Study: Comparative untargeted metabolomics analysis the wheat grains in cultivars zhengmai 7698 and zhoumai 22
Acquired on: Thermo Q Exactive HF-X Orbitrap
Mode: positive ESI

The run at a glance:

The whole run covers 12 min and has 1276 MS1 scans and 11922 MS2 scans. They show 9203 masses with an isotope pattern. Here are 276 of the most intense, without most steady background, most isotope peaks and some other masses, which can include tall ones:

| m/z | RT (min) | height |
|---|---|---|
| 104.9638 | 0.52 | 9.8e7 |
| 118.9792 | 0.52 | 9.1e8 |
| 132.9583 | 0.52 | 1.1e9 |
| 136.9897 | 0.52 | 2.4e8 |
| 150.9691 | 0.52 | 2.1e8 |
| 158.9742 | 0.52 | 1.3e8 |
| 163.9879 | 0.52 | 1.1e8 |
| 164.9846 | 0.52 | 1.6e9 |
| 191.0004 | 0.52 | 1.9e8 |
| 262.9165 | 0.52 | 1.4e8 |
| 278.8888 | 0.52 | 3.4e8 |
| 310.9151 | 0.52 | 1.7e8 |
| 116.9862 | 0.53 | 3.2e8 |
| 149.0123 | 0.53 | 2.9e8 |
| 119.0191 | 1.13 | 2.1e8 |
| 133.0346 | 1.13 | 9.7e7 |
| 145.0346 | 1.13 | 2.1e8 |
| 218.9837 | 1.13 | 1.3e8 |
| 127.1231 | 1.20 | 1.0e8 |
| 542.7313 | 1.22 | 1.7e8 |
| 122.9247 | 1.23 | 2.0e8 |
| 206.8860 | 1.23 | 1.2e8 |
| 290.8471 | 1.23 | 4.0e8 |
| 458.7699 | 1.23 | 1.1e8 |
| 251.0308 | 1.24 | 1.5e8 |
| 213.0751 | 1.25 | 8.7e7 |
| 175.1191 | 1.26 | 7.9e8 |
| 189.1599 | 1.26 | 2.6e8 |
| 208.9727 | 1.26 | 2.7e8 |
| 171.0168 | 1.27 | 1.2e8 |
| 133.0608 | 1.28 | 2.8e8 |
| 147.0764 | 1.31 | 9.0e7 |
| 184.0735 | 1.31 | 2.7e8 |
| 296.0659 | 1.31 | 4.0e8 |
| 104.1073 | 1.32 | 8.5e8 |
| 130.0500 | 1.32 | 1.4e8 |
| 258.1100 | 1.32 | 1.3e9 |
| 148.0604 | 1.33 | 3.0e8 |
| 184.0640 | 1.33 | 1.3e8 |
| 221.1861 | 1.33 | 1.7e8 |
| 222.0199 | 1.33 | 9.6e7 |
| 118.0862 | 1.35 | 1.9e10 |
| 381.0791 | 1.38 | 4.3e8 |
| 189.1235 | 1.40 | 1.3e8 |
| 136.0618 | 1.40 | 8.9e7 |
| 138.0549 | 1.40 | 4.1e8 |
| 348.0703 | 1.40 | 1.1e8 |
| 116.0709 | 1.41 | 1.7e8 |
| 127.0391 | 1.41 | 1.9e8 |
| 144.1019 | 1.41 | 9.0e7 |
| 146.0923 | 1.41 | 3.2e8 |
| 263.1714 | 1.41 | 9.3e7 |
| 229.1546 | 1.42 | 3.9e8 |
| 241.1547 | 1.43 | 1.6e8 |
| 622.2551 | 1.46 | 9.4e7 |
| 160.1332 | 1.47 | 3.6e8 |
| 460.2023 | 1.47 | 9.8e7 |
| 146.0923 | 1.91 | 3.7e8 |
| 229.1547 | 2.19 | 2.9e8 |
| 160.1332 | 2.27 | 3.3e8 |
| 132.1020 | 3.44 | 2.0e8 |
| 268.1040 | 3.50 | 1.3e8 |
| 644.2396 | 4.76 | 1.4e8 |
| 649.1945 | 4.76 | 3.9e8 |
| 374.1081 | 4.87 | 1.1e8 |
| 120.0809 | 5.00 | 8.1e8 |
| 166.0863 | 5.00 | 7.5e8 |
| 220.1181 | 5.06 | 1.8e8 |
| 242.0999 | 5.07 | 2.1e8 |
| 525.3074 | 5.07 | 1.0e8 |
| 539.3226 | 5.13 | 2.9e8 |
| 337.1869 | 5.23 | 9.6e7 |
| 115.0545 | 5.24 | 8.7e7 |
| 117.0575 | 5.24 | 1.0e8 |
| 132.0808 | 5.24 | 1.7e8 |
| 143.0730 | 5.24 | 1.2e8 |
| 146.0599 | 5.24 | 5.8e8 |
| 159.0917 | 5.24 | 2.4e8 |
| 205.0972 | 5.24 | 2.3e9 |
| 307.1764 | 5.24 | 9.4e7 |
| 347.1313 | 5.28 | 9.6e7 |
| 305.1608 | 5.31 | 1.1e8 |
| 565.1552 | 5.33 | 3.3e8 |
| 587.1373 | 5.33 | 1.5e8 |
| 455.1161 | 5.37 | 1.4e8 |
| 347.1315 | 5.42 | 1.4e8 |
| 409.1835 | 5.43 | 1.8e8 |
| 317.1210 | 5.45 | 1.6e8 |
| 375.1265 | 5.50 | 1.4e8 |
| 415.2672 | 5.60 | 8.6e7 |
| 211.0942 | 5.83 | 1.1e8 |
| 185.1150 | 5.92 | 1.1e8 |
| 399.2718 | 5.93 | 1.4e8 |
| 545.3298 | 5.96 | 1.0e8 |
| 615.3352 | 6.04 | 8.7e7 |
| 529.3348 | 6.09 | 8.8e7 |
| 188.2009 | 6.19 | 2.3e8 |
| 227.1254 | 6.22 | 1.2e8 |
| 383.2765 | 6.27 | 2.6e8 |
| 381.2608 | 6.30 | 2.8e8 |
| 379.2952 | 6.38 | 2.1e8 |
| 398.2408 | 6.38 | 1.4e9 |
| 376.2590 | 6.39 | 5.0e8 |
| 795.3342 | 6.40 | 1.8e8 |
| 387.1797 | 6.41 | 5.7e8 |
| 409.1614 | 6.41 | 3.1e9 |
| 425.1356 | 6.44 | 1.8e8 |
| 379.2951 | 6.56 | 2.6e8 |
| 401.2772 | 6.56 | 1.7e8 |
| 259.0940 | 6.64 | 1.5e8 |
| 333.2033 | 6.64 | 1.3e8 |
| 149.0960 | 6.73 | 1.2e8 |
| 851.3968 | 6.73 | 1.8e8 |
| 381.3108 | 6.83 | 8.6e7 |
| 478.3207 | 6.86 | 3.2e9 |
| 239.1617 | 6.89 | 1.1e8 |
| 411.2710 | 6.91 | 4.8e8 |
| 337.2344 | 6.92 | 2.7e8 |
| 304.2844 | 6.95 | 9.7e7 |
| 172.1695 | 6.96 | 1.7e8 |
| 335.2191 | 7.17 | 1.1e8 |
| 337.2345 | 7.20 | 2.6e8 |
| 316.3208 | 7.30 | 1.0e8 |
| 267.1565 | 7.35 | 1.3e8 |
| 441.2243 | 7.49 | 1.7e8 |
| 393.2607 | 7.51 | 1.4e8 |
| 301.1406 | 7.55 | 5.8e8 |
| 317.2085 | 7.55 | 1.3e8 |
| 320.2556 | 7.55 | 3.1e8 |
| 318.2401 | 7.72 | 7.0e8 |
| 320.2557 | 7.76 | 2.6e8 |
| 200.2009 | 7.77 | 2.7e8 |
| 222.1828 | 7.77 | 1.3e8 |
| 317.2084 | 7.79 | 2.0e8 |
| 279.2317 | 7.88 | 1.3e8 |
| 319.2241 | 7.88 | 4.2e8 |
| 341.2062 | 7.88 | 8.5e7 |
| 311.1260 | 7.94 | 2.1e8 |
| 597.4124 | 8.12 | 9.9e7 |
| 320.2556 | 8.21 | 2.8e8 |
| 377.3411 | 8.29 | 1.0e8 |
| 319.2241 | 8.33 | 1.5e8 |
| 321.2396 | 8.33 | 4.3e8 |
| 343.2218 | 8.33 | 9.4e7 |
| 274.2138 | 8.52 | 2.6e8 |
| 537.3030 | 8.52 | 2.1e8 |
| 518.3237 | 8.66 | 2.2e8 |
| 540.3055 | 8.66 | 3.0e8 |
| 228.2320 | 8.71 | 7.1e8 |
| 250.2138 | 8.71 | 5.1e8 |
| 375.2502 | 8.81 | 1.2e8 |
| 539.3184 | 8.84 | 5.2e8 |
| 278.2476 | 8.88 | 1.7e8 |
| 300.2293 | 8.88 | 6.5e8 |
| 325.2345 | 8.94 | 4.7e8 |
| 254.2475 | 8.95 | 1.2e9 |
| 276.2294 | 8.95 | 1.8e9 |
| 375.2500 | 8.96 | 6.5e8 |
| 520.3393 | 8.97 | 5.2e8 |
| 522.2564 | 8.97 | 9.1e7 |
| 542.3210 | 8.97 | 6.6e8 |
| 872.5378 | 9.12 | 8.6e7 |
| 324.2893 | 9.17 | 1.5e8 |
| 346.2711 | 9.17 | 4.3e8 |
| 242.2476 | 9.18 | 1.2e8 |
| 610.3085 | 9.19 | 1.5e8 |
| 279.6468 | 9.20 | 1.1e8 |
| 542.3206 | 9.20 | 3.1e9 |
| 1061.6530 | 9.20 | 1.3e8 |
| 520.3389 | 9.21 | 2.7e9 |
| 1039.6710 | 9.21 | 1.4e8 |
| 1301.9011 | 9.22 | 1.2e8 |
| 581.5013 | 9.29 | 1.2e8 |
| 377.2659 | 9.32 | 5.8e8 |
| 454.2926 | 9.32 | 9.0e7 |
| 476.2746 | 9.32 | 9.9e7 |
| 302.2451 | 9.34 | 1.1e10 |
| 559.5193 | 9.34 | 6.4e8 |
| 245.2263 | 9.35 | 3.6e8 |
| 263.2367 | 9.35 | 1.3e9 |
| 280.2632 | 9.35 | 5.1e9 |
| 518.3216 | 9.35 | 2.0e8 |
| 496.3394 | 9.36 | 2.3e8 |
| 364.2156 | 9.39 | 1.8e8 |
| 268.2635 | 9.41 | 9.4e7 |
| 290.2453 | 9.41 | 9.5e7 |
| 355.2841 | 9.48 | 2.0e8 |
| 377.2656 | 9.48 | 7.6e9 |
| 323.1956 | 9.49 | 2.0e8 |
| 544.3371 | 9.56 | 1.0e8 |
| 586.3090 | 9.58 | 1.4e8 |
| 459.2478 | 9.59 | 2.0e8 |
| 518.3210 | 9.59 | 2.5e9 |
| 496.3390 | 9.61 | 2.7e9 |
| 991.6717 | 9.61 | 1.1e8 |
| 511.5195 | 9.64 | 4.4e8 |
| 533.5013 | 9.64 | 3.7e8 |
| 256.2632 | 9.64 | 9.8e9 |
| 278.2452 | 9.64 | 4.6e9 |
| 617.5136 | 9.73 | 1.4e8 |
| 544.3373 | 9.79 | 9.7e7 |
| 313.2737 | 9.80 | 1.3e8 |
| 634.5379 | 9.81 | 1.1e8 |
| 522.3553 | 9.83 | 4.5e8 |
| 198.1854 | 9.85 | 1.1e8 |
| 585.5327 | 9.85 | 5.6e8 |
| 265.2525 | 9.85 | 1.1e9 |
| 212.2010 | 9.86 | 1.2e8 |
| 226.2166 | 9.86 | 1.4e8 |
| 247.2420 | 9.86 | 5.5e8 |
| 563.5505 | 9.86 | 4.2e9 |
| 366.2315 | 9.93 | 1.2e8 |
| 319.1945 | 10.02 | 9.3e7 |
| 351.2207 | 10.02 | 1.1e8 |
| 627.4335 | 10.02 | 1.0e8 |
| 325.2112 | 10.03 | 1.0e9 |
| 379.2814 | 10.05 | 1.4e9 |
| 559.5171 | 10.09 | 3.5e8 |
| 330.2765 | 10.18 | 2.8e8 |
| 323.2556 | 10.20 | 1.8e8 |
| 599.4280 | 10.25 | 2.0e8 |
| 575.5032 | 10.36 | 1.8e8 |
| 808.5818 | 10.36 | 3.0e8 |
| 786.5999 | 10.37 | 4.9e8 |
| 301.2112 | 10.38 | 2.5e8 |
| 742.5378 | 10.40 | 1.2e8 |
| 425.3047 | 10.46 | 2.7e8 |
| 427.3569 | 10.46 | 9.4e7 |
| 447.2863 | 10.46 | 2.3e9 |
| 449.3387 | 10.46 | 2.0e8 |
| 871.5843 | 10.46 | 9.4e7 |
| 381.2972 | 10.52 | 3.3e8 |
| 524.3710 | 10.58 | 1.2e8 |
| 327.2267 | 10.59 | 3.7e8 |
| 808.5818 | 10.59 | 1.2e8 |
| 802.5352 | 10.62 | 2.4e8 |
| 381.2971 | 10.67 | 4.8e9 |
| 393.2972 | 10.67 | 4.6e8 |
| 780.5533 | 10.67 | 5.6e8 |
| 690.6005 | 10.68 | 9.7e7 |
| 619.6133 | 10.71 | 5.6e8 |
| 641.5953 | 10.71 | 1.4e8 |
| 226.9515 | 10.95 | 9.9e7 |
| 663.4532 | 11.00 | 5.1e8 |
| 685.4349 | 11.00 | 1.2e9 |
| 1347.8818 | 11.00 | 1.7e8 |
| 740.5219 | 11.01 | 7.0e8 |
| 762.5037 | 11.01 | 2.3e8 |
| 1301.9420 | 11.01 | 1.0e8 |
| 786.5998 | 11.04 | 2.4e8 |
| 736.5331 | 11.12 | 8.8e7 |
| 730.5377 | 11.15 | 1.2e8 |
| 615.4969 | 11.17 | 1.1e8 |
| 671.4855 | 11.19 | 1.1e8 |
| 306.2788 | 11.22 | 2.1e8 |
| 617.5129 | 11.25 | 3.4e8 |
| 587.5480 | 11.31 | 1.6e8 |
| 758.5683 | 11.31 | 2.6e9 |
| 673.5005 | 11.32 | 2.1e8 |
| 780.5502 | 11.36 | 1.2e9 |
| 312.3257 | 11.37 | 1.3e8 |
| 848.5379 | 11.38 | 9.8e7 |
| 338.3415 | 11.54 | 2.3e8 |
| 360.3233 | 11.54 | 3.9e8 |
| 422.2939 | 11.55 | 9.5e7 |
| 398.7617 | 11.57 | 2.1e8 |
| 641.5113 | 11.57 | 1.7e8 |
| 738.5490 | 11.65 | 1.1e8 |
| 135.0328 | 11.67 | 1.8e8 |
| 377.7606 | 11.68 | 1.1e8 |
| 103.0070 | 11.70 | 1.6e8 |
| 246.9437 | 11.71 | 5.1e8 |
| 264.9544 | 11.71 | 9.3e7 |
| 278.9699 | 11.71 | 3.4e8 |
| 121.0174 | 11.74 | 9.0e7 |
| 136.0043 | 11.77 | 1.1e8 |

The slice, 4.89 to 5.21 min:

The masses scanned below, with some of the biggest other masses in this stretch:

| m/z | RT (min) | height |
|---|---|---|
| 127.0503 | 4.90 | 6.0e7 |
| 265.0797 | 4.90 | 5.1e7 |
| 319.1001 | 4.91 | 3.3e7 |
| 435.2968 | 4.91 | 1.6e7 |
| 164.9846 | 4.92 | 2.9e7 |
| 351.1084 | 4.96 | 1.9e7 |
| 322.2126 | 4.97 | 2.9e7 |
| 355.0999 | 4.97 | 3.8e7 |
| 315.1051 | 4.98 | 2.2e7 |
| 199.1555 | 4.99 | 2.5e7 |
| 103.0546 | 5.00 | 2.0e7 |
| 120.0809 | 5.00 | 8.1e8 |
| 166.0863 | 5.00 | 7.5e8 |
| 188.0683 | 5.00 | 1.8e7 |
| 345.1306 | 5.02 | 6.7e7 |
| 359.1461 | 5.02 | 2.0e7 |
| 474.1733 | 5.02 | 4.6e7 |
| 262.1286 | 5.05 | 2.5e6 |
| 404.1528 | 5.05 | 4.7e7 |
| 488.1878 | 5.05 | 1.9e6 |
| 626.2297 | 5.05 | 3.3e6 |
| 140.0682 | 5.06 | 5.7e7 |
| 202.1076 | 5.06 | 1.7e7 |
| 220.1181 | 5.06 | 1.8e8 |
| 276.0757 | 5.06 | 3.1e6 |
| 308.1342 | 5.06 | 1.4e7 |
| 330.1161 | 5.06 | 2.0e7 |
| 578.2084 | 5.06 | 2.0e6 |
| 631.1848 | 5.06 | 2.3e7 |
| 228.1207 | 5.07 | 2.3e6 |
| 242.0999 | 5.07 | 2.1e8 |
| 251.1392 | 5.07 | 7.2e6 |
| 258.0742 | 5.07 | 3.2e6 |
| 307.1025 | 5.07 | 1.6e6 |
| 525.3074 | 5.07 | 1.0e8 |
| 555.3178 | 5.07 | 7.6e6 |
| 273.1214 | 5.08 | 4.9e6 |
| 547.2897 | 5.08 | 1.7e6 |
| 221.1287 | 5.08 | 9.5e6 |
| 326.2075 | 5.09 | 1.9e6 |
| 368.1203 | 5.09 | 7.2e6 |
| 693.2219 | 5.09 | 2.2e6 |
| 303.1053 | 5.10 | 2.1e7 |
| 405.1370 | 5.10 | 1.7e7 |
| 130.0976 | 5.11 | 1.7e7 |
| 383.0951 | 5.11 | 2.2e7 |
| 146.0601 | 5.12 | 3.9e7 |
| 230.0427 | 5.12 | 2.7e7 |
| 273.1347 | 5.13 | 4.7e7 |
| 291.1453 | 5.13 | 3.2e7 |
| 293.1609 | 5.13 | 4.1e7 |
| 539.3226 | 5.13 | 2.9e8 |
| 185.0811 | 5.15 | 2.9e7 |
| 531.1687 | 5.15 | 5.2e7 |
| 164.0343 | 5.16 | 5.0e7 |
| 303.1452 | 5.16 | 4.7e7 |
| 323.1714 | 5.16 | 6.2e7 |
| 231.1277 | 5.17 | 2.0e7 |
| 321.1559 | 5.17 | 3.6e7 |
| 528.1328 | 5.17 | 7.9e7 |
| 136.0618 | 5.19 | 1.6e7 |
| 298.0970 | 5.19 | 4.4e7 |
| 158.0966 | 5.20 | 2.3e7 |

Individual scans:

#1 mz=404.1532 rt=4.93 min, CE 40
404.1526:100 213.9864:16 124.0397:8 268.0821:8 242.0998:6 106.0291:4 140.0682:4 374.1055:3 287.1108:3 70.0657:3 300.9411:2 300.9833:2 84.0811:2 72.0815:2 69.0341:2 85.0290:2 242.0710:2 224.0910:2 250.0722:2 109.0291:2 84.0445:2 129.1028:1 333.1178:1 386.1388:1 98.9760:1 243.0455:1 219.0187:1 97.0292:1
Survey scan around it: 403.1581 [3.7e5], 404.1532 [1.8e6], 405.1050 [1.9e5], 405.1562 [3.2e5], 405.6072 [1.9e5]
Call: Tentative composition C15H27NNaO10+. Confidence 0.51.
Peaks: 69.0341 = C4H5O+; 70.0657 = C4H8N+; 72.0815 = C4H10N+; 84.0445 = C4H6NO+; 84.0811 = C5H10N+; 85.0290 = C4H5O2+; 97.0292 = C5H5O2+; 106.0291 = C6H4NO+; 109.0291 = C6H5O2+; 124.0397 = C6H6NO2+; 140.0682 = C5H11NNaO2+; 242.0998 = C9H17NNaO5+; 250.0722 = C12H12NO5+; 268.0821 = C12H14NO6+; 287.1108 = C11H20NaO7+; 374.1055 = C13H21NNaO10+; 404.1526 = C15H27NNaO10+ precursor

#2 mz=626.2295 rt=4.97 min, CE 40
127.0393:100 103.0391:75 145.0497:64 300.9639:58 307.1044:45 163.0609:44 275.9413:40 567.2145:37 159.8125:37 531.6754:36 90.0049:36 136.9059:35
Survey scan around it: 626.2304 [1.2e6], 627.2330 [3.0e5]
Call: Ion formula C25H40NO17+; adduct and structure open. Confidence 0.93.
Peaks: 103.0391 = C4H7O3+; 127.0393 = C6H7O3+; 145.0497 = C6H9O4+; 163.0609 = C6H11O5+; 307.1044 = C12H19O9+

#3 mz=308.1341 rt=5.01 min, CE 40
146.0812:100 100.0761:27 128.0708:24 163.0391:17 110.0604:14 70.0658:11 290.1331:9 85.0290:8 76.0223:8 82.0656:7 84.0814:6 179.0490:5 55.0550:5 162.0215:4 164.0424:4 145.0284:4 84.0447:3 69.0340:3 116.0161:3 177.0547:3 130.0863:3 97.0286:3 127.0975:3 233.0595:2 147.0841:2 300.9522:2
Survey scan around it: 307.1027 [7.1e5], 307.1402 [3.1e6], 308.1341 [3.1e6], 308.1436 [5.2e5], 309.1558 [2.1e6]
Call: Likely formula C12H21NO8 ([M+H]+, ion C12H22NO8+). Confidence 0.93.
Peaks: 55.0550 = C4H7+; 70.0658 = C4H8N+; 82.0656 = C5H8N+; 84.0814 = C5H10N+; 85.0290 = C4H5O2+; 100.0761 = C5H10NO+; 110.0604 = C6H8NO+; 128.0708 = C6H10NO2+; 146.0812 = C6H12NO3+; 163.0391 = C9H7O3+

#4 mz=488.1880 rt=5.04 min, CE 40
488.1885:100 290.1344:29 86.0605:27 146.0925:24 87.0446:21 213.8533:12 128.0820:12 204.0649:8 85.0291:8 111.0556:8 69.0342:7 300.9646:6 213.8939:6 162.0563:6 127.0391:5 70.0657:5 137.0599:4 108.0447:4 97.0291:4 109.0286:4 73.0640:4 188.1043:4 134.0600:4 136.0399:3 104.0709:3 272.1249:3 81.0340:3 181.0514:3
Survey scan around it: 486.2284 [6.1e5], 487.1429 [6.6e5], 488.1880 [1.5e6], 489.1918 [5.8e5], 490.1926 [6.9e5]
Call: Likely formula C20H29N3O11 ([M+H]+, ion C20H30N3O11+). Confidence 0.94.
Peaks: 69.0342 = C4H5O+; 70.0657 = C4H8N+; 81.0340 = C5H5O+; 85.0291 = C4H5O2+; 86.0605 = C4H8NO+; 87.0446 = C4H7O2+; 97.0291 = C5H5O2+; 104.0709 = C4H10NO2+; 108.0447 = C6H6NO+; 109.0286 = C6H5O2+; 111.0556 = C5H7N2O+; 127.0391 = C6H7O3+; 128.0820 = C5H10N3O+; 134.0600 = C8H8NO+; 136.0399 = C7H6NO2+; 137.0599 = C8H9O2+; 146.0925 = C5H12N3O2+; 162.0563 = C9H8NO2+; 188.1043 = C7H14N3O3+; 272.1249 = C11H18N3O5+; 290.1344 = C11H20N3O6+; 488.1885 = C20H30N3O11+ precursor
Possible structures for C20H29N3O11 [M+H]+ (probability): COc1cc(C(=O)O)cc(OC)c1OC1OC(COC(=O)CCCN=C(N)N)C(O)C(O)C1O (in silico): 0.21; not listed: 0.79

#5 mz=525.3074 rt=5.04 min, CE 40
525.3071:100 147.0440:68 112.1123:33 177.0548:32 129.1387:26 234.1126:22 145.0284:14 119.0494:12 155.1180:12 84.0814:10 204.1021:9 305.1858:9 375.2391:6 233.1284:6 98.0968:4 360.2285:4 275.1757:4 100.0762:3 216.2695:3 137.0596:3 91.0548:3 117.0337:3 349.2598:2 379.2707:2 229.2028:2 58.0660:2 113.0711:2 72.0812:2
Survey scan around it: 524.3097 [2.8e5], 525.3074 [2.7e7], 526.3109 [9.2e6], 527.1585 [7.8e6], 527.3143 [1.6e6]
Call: Tentatively COc1cc(C=CC(=O)N(CCCNCCCCNCCCN)C(=O)C=Cc2ccc(O)cc2)ccc1O or a related isomer (C29H40N4O5, [M+H]+). Confidence 0.52.
Peaks: 84.0814 = C5H10N+; 98.0968 = C6H12N+; 100.0762 = C5H10NO+; 112.1123 = C7H14N+; 119.0494 = C8H7O+; 129.1387 = C7H17N2+; 145.0284 = C9H5O2+; 147.0440 = C9H7O2+; 155.1180 = C8H15N2O+; 177.0548 = C10H9O3+; 204.1021 = C12H14NO2+; 233.1284 = C13H17N2O2+; 234.1126 = C13H16NO3+; 275.1757 = C16H23N2O2+; 305.1858 = C17H25N2O3+; 360.2285 = C20H30N3O3+; 375.2391 = C20H31N4O3+; 525.3071 = C29H41N4O5+ precursor
Possible structures for C29H40N4O5 [M+H]+ (probability): COc1cc(C=CC(=O)N(CCCNCCCCNCCCN)C(=O)C=Cc2ccc(O)cc2)ccc1O: 0.35; not listed: 0.65

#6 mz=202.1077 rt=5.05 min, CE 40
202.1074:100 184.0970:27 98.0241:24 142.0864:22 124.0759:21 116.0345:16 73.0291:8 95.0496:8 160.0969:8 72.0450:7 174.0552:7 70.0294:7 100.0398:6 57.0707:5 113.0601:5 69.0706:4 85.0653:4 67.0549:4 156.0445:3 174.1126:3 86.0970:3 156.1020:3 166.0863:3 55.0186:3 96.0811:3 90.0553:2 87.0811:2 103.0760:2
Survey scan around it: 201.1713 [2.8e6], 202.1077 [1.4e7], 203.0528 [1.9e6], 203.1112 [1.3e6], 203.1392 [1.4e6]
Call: Ion formula C9H16NO4+; adduct and structure open. Confidence 1.00. Likely class: Organooxygen compounds.
Peaks: 55.0186 = C3H3O+; 57.0707 = C4H9+; 67.0549 = C5H7+; 69.0706 = C5H9+; 70.0294 = C3H4NO+; 72.0450 = C3H6NO+; 73.0291 = C3H5O2+; 85.0653 = C5H9O+; 86.0970 = C5H12N+; 87.0811 = C5H11O+; 90.0553 = C3H8NO2+; 95.0496 = C6H7O+; 96.0811 = C6H10N+; 98.0241 = C4H4NO2+; 100.0398 = C4H6NO2+; 103.0760 = C5H11O2+; 113.0601 = C6H9O2+; 116.0345 = C4H6NO3+; 124.0759 = C7H10NO+; 142.0864 = C7H12NO2+; 156.1020 = C8H14NO2+; 160.0969 = C7H14NO3+; 166.0863 = C9H12NO2+; 174.1126 = C8H16NO3+; 184.0970 = C9H14NO3+; 202.1074 = C9H16NO4+ precursor

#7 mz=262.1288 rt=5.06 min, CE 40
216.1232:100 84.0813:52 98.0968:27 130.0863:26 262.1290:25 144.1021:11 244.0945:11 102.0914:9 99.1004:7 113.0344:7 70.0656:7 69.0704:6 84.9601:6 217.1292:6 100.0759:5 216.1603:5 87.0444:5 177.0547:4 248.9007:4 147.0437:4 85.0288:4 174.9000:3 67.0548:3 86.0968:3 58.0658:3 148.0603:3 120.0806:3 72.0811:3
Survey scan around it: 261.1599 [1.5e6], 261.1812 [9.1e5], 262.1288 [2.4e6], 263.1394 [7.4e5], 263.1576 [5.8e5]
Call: Likely formula C11H19NO6 ([M+H]+, ion C11H20NO6+). Confidence 0.94.
Peaks: 69.0704 = C5H9+; 70.0656 = C4H8N+; 84.0813 = C5H10N+; 87.0444 = C4H7O2+; 98.0968 = C6H12N+; 100.0759 = C5H10NO+; 102.0914 = C5H12NO+; 130.0863 = C6H12NO2+; 144.1021 = C7H14NO2+; 177.0547 = C10H9O3+; 216.1232 = C10H18NO4+; 244.0945 = C11H16O6+•; 262.1290 = C11H20NO6+ precursor

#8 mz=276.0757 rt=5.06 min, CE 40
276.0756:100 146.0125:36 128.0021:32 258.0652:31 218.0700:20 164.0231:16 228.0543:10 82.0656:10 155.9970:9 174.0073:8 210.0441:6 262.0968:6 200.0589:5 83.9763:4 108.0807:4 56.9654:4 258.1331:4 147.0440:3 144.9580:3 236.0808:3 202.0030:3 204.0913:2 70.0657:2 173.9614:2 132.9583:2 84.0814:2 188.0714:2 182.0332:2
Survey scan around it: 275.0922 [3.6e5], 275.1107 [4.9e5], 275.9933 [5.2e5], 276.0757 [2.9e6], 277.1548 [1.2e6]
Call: Probably not a sample metabolite as such: calcium adduct ion, CaC9H18NO6+. Confidence 0.83.

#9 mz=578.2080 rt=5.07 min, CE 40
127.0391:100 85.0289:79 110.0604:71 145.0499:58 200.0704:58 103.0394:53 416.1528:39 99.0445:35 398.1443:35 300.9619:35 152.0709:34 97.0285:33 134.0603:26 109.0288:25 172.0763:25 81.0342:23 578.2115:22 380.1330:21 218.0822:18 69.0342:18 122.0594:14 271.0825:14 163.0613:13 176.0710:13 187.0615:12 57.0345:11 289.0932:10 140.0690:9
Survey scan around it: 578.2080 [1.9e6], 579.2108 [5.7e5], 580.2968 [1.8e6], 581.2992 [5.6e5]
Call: Ion formula C24H36NO15+; adduct and structure open. Confidence 0.99.
Peaks: 57.0345 = C3H5O+; 69.0342 = C4H5O+; 81.0342 = C5H5O+; 85.0289 = C4H5O2+; 97.0285 = C5H5O2+; 99.0445 = C5H7O2+; 103.0394 = C4H7O3+; 109.0288 = C6H5O2+; 110.0604 = C6H8NO+; 127.0391 = C6H7O3+; 134.0603 = C8H8NO+; 145.0499 = C6H9O4+; 152.0709 = C8H10NO2+; 163.0613 = C6H11O5+; 172.0763 = C11H10NO+; 176.0710 = C10H10NO2+; 187.0615 = C8H11O5+; 200.0704 = C12H10NO2+; 218.0822 = C12H12NO3+; 271.0825 = C12H15O7+; 289.0932 = C12H17O8+; 380.1330 = C15H24O11+•; 398.1443 = C18H24NO9+; 578.2115 = C24H36NO15+ precursor

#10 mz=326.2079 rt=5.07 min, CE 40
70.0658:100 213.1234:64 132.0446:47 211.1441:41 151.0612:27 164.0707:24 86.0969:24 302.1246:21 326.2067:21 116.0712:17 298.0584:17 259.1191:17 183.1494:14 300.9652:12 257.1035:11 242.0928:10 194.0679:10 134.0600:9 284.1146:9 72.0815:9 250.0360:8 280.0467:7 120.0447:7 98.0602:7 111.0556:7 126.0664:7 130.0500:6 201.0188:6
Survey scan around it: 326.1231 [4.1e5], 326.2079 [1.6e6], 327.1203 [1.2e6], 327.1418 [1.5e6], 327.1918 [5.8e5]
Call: Likely formula C16H27N3O4 ([M+H]+, ion C16H28N3O4+). Confidence 0.99.
Peaks: 70.0658 = C4H8N+; 72.0815 = C4H10N+; 86.0969 = C5H12N+; 98.0602 = C5H8NO+; 111.0556 = C5H7N2O+; 116.0712 = C5H10NO2+; 120.0447 = C7H6NO+; 126.0664 = C5H8N3O+; 130.0500 = C5H8NO3+; 132.0446 = C8H6NO+; 134.0600 = C8H8NO+; 164.0707 = C9H10NO2+; 183.1494 = C10H19N2O+; 211.1441 = C11H19N2O2+; 213.1234 = C10H17N2O3+; 326.2067 = C16H28N3O4+ precursor
Possible structures for C16H27N3O4 [M+H]+ (probability): Leu-Pro-Pro, CC(C)CC(N)C(=O)N1CCCC1C(=O)N1CCCC1C(=O)O: 0.22; Ile-Pro-Pro, CCC(C)C(N)C(=O)N1CCCC1C(=O)N1CCCC1C(=O)O: 0.15; not listed: 0.63

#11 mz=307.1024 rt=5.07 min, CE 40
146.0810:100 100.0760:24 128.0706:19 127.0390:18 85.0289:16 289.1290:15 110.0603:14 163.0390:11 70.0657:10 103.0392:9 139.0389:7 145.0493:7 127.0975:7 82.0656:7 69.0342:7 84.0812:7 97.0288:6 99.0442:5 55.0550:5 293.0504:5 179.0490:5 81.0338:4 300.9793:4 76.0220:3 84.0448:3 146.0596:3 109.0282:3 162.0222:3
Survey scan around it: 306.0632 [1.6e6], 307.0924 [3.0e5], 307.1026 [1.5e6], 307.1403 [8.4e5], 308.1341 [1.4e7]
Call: Tentative composition C12H19O9+. This spectrum alone may not be enough to confirm it. Some main peaks are unassigned, so the spectrum may be mixed. The spectrum may be mixed.

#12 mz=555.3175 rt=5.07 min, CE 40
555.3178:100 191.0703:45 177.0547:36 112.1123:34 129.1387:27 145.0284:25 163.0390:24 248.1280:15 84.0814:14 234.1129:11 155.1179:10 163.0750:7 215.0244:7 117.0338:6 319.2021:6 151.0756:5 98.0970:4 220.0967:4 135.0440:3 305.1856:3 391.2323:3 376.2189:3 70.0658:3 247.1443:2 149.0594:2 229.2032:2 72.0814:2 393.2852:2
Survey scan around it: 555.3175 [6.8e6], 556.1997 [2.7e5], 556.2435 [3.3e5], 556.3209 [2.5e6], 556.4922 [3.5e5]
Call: Likely formula C30H42N4O6 ([M+H]+, ion C30H43N4O6+). Confidence 0.98.
Peaks: 70.0658 = C4H8N+; 72.0814 = C4H10N+; 84.0814 = C5H10N+; 98.0970 = C6H12N+; 112.1123 = C7H14N+; 117.0338 = C8H5O+; 129.1387 = C7H17N2+; 135.0440 = C8H7O2+; 145.0284 = C9H5O2+; 149.0594 = C9H9O2+; 151.0756 = C9H11O2+; 155.1179 = C8H15N2O+; 163.0390 = C9H7O3+; 163.0750 = C10H11O2+; 177.0547 = C10H9O3+; 191.0703 = C11H11O3+; 220.0967 = C12H14NO3+; 229.2032 = C11H25N4O+; 234.1129 = C13H16NO3+; 247.1443 = C14H19N2O2+; 248.1280 = C14H18NO3+; 305.1856 = C17H25N2O3+; 319.2021 = C18H27N2O3+; 555.3178 = C30H43N4O6+ precursor

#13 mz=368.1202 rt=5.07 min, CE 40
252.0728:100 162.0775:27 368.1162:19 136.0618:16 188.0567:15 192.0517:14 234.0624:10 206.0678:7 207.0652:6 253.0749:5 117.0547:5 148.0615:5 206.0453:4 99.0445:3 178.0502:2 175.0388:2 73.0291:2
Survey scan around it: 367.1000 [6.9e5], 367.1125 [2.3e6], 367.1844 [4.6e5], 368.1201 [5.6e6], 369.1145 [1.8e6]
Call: Likely formula C14H17N5O7 ([M+H]+, ion C14H18N5O7+). Confidence 0.98. Likely class: Purine nucleosides.
Peaks: 117.0547 = C5H9O3+; 188.0567 = C8H6N5O+; 206.0453 = C10H8NO4+; 206.0678 = C8H8N5O2+; 207.0652 = C11H11O4+; 252.0728 = C9H10N5O4+
Possible structures for C14H17N5O7 [M+H]+ (probability): O=C(O)CC(Nc1ncnc2c1ncn2C1CC(O)C(CO)O1)C(=O)O (in silico): 0.21; not listed: 0.79

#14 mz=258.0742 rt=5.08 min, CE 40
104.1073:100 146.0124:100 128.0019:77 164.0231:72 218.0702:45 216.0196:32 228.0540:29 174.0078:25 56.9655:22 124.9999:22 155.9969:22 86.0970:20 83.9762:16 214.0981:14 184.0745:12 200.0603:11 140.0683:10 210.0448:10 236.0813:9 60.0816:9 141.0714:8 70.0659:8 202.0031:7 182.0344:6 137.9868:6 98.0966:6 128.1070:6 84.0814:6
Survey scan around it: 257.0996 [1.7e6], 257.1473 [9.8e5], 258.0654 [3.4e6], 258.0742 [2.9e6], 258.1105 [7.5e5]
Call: By mass alone: 104.1073 C5H14NO+, 98.0966 C6H12N+, 86.0970 C5H12N+, 84.0814 C5H10N+, 70.0659 C4H8N+, 60.0816 C3H10N+. Commonly read as 104.1073 (choline), though other structures fit. The spectrum may be mixed.

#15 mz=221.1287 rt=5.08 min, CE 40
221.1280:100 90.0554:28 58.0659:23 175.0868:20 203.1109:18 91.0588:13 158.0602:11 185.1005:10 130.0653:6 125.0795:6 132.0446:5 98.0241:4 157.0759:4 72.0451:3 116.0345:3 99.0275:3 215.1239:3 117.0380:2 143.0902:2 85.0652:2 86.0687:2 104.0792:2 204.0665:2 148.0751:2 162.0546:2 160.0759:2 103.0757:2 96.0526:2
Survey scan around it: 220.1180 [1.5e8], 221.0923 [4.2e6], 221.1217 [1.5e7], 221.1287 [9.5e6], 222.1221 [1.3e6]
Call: Tentative composition C12H17N2O2+. A better scan would help confirm this. Confidence 0.90. The spectrum may be mixed.
Peaks: 58.0659 = C3H8N+; 72.0451 = C3H6NO+; 85.0652 = C5H9O+; 90.0554 = C3H8NO2+; 98.0241 = C4H4NO2+; 103.0757 = C5H11O2+; 130.0653 = C9H8N+; 132.0446 = C8H6NO+; 157.0759 = C10H9N2+; 158.0602 = C10H8NO+; 160.0759 = C10H10NO+; 162.0546 = C9H8NO2+; 175.0868 = C10H11N2O+; 221.1280 = C12H17N2O2+ precursor

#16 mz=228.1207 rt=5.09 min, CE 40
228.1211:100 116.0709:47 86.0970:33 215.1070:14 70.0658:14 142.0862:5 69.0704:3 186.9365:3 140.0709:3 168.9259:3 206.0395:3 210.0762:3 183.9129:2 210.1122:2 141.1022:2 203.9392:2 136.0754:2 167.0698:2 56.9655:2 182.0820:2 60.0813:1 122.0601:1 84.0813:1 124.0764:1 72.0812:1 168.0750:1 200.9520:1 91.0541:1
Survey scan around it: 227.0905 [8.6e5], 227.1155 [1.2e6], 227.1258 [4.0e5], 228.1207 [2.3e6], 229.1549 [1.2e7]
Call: Formula candidates: C9H19NNaO4+, score 0.26. By mass alone: 116.0709 C5H10NO2+, 86.0970 C5H12N+, 70.0658 C4H8N+, 69.0704 C5H9+. Commonly read as 86.0970 (leucine or isoleucine immonium), 70.0658 (proline immonium), though other structures fit.

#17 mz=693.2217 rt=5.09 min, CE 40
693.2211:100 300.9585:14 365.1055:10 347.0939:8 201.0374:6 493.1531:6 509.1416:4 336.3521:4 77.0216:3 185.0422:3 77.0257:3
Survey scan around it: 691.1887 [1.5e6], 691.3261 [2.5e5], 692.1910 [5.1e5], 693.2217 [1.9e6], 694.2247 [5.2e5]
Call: Likely formula C27H42O19 ([M+Na]+, ion C27H42NaO19+).

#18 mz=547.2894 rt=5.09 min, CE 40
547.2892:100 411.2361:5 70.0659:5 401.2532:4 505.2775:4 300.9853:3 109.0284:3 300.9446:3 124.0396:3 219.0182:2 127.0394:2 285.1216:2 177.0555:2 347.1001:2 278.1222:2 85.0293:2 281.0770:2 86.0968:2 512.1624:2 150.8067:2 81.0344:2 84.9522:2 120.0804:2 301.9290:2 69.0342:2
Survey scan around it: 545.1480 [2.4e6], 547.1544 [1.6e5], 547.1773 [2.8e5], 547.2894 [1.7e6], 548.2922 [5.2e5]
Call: Appears at about the same time as scan 5, and the two masses fit one molecule, C29H40N4O5, as [M+H]+ there and [M+Na]+ here. The ion is then C29H40N4NaO5+.
Peaks: 69.0342 = C4H5O+; 70.0659 = C4H8N+; 81.0344 = C5H5O+; 85.0293 = C4H5O2+; 86.0968 = C5H12N+; 109.0284 = C6H5O2+; 120.0804 = C8H10N+; 124.0396 = C6H6NO2+; 127.0394 = C6H7O3+; 177.0555 = C10H9O3+; 281.0770 = C13H12N3NaO3+•; 285.1216 = C14H18N2NaO3+; 347.1001 = C18H16N2NaO4+; 401.2532 = C20H34N4NaO3+; 547.2892 = C29H40N4NaO5+ precursor

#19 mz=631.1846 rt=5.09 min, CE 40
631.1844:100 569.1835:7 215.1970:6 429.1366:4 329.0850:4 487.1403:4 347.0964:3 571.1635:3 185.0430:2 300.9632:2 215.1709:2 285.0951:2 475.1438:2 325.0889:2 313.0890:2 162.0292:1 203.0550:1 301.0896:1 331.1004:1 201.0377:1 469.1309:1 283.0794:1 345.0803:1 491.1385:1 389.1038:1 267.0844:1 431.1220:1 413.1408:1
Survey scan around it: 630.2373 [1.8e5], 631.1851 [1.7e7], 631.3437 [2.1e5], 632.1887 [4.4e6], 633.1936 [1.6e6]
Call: Likely formula C25H36O17 ([M+Na]+, ion C25H36NaO17+). Confidence 0.95.
Peaks: 162.0292 = C7H7NaO3+•; 185.0430 = C6H10NaO5+; 201.0377 = C6H10NaO6+; 203.0550 = C8H11O6+; 267.0844 = C11H16NaO6+; 283.0794 = C11H16NaO7+; 285.0951 = C11H18NaO7+; 301.0896 = C11H18NaO8+; 313.0890 = C12H18NaO8+; 329.0850 = C12H18NaO9+; 331.1004 = C12H20NaO9+; 345.0803 = C12H18NaO10+; 347.0964 = C12H20NaO10+; 429.1366 = C17H26NaO11+; 475.1438 = C18H28NaO13+; 491.1385 = C18H28NaO14+; 569.1835 = C24H34NaO14+; 571.1635 = C23H32NaO15+; 631.1844 = C25H36NaO17+ precursor

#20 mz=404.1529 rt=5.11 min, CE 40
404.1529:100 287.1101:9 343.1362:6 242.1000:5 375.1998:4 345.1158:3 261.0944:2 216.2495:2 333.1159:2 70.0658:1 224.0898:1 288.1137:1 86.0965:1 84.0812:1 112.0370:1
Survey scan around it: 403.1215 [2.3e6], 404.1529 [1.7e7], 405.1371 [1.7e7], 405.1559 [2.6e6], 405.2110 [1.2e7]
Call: Tentatively CC(C)(COC1OC(CO)C(O)C(O)C1O)C(O)C(=O)NCCC(=O)O or a related isomer (C15H27NO10, [M+Na]+). Confidence 0.60.
Peaks: 70.0658 = C4H8N+; 84.0812 = C5H10N+; 86.0965 = C5H12N+; 112.0370 = C3H7NNaO2+; 224.0898 = C9H15NNaO4+; 242.1000 = C9H17NNaO5+; 261.0944 = C9H18NaO7+; 287.1101 = C11H20NaO7+; 333.1159 = C12H22NaO9+; 343.1362 = C14H24NaO8+; 345.1158 = C13H22NaO9+; 404.1529 = C15H27NNaO10+ precursor

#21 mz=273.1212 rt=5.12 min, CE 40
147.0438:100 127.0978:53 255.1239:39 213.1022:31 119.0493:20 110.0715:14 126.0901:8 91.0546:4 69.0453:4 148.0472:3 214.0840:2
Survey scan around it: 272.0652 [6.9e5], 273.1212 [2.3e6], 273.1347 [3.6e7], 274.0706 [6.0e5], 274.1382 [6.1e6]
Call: Tentative composition C13H18N2NaO3+. A better scan would help confirm this. Confidence 0.72. The spectrum may be mixed.
Peaks: 119.0493 = C8H7O+; 126.0901 = C5H13NNaO+; 147.0438 = C9H7O2+; 213.1022 = C13H13N2O+

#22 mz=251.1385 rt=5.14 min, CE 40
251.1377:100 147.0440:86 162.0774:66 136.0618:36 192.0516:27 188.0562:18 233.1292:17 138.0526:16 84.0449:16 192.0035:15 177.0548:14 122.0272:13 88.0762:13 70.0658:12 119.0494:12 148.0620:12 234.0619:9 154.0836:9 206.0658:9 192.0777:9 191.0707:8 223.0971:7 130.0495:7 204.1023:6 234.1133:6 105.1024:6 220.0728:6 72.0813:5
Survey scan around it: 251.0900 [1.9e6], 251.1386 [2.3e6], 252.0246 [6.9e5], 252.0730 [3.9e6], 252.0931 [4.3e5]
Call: By mass alone: 148.0620 C6H6N5+, 105.1024 C4H13N2O+, 88.0762 C4H10NO+, 84.0449 C4H6NO+, 72.0813 C4H10N+, 70.0658 C4H8N+. Commonly read as 84.0449 (glutamate or glutamine fragment), though other structures fit. The spectrum may be mixed.

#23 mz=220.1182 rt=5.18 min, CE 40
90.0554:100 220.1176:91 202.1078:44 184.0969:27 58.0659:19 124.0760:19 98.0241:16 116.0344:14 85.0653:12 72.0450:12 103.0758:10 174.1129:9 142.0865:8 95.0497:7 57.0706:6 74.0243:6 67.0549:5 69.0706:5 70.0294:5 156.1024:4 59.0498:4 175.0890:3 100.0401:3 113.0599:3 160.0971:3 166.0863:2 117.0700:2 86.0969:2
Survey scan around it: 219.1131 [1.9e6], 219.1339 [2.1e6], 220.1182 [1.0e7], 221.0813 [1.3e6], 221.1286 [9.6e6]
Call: [M+H]+ of pantothenic acid (C9H17NO5); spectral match. CC(C)(CO)C(O)C(=O)NCCC(=O)O.
Peaks: 57.0706 = C4H9+; 59.0498 = C3H7O+; 67.0549 = C5H7+; 69.0706 = C5H9+; 70.0294 = C3H4NO+; 72.0450 = C3H6NO+; 85.0653 = C5H9O+; 86.0969 = C5H12N+; 90.0554 = C3H8NO2+; 95.0497 = C6H7O+; 98.0241 = C4H4NO2+; 100.0401 = C4H6NO2+; 103.0758 = C5H11O2+ (*C(O)C(C)(C)CO); 113.0599 = C6H9O2+; 116.0344 = C4H6NO3+ (*C(=O)NCCC(=O)O); 124.0760 = C7H10NO+; 142.0865 = C7H12NO2+; 156.1024 = C8H14NO2+; 160.0971 = C7H14NO3+ (*CNC(=O)C(O)C(C)(C)CO); 166.0863 = C9H12NO2+; 174.1129 = C8H16NO3+; 184.0969 = C9H14NO3+; 202.1078 = C9H16NO4+; 220.1176 = C9H18NO5+ precursor

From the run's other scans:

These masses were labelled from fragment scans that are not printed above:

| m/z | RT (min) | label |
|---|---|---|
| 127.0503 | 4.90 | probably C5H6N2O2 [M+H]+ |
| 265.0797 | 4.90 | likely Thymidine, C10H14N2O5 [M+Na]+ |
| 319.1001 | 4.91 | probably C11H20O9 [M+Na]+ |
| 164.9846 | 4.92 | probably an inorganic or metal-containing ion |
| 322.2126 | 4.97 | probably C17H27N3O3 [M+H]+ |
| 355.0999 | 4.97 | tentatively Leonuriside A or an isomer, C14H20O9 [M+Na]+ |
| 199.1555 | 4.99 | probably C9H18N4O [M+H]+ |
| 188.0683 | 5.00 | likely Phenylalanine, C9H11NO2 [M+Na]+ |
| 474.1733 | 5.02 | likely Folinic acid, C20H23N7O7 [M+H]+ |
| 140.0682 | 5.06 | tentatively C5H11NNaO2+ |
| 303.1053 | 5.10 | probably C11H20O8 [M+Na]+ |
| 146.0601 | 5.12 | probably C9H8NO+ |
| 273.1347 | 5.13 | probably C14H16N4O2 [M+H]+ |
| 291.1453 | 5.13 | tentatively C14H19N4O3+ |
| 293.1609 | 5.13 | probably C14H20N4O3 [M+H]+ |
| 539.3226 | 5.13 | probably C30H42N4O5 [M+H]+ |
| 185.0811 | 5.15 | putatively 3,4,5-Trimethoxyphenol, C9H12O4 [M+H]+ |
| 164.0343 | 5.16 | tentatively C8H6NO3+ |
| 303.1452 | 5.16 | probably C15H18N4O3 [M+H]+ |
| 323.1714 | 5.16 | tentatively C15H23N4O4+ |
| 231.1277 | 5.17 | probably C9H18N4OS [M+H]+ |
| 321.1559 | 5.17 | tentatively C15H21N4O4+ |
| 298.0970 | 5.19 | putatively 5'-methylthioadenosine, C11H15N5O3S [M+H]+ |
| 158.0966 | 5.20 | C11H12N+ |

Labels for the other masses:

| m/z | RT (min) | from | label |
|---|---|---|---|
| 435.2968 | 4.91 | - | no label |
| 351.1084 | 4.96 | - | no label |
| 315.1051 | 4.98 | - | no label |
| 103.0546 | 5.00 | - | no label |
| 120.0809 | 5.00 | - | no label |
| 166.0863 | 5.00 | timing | probably [M+H]+ of the molecule that gives 188.0683 (likely Phenylalanine) |
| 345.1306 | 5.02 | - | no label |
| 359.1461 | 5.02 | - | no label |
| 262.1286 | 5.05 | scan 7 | probably C11H19NO6 [M+H]+ |
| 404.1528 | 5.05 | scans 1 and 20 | tentatively CC(C)(COC1OC(CO)C(O)C(O)C1O)C(O)C(=O)NCCC(=O)O or an isomer, C15H27NO10 [M+Na]+ |
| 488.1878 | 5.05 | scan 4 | probably C20H29N3O11 [M+H]+ |
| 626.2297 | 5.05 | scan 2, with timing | probably [M+NH4]+ of the molecule that gives 631.1848 (C25H36O17) |
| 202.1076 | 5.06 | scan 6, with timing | probably [M+H-H2O]+ of the molecule that gives 220.1181 (putatively pantothenic acid) |
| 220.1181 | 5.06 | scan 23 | putatively pantothenic acid, C9H17NO5 [M+H]+ |
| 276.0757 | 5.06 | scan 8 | probably a calcium adduct ion |
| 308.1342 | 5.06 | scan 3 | probably C12H21NO8 [M+H]+ |
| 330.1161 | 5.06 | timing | probably [M+Na]+ of the molecule that gives 308.1342 (C12H21NO8) |
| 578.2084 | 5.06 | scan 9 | C24H36NO15+ |
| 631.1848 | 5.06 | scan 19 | probably C25H36O17 [M+Na]+ |
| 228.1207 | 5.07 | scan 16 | no label |
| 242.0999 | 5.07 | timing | probably [M+Na]+ of the molecule that gives 220.1181 (putatively pantothenic acid) |
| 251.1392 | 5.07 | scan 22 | no label |
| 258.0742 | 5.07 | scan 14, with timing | probably [M+K]+ of the molecule that gives 220.1181 (putatively pantothenic acid) |
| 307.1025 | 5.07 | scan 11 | tentatively C12H19O9+ (the spectrum may be mixed) |
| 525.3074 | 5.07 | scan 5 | tentatively COc1cc(C=CC(=O)N(CCCNCCCCNCCCN)C(=O)C=Cc2ccc(O)cc2)ccc1O or an isomer, C29H40N4O5 [M+H]+ |
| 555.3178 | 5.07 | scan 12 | probably C30H42N4O6 [M+H]+ |
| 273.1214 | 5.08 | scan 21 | tentatively C13H18N2NaO3+ (the spectrum may be mixed) |
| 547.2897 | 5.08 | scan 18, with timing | probably [M+Na]+ of the molecule that gives 525.3074 (C29H40N4O5) |
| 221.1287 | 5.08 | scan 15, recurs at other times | tentatively C12H17N2O2+ (the spectrum may be mixed) (perhaps background, or a peak's tail) |
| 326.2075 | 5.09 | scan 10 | probably C16H27N3O4 [M+H]+ |
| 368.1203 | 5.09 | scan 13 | probably C14H17N5O7 [M+H]+ |
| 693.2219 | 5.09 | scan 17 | probably C27H42O19 [M+Na]+ |
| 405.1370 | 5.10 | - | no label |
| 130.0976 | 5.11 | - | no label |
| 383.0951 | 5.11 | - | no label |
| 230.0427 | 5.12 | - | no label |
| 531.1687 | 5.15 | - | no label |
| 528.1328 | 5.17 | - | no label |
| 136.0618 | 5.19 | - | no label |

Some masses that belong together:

- At 5.00 min, 2 masses probably come from one molecule, likely Phenylalanine (C9H11NO2): 188.0683 [M+Na]+ and 166.0863 [M+H]+.
- At 5.06 min, 4 masses probably come from one molecule, putatively pantothenic acid (C9H17NO5): 220.1181 [M+H]+, 242.0999 [M+Na]+, 258.0742 [M+K]+ and 202.1076 [M+H-H2O]+.
- At 5.06 min, 2 masses probably come from one molecule, C25H36O17: 631.1848 [M+Na]+ and 626.2297 [M+NH4]+.
- At 5.06 min, 2 masses probably come from one molecule, C12H21NO8: 308.1342 [M+H]+ and 330.1161 [M+Na]+.
- At 5.07 min, 2 masses probably come from one molecule, tentatively COc1cc(C=CC(=O)N(CCCNCCCCNCCCN)C(=O)C=Cc2ccc(O)cc2)ccc1O or an isomer (C29H40N4O5): 525.3074 [M+H]+ and 547.2897 [M+Na]+.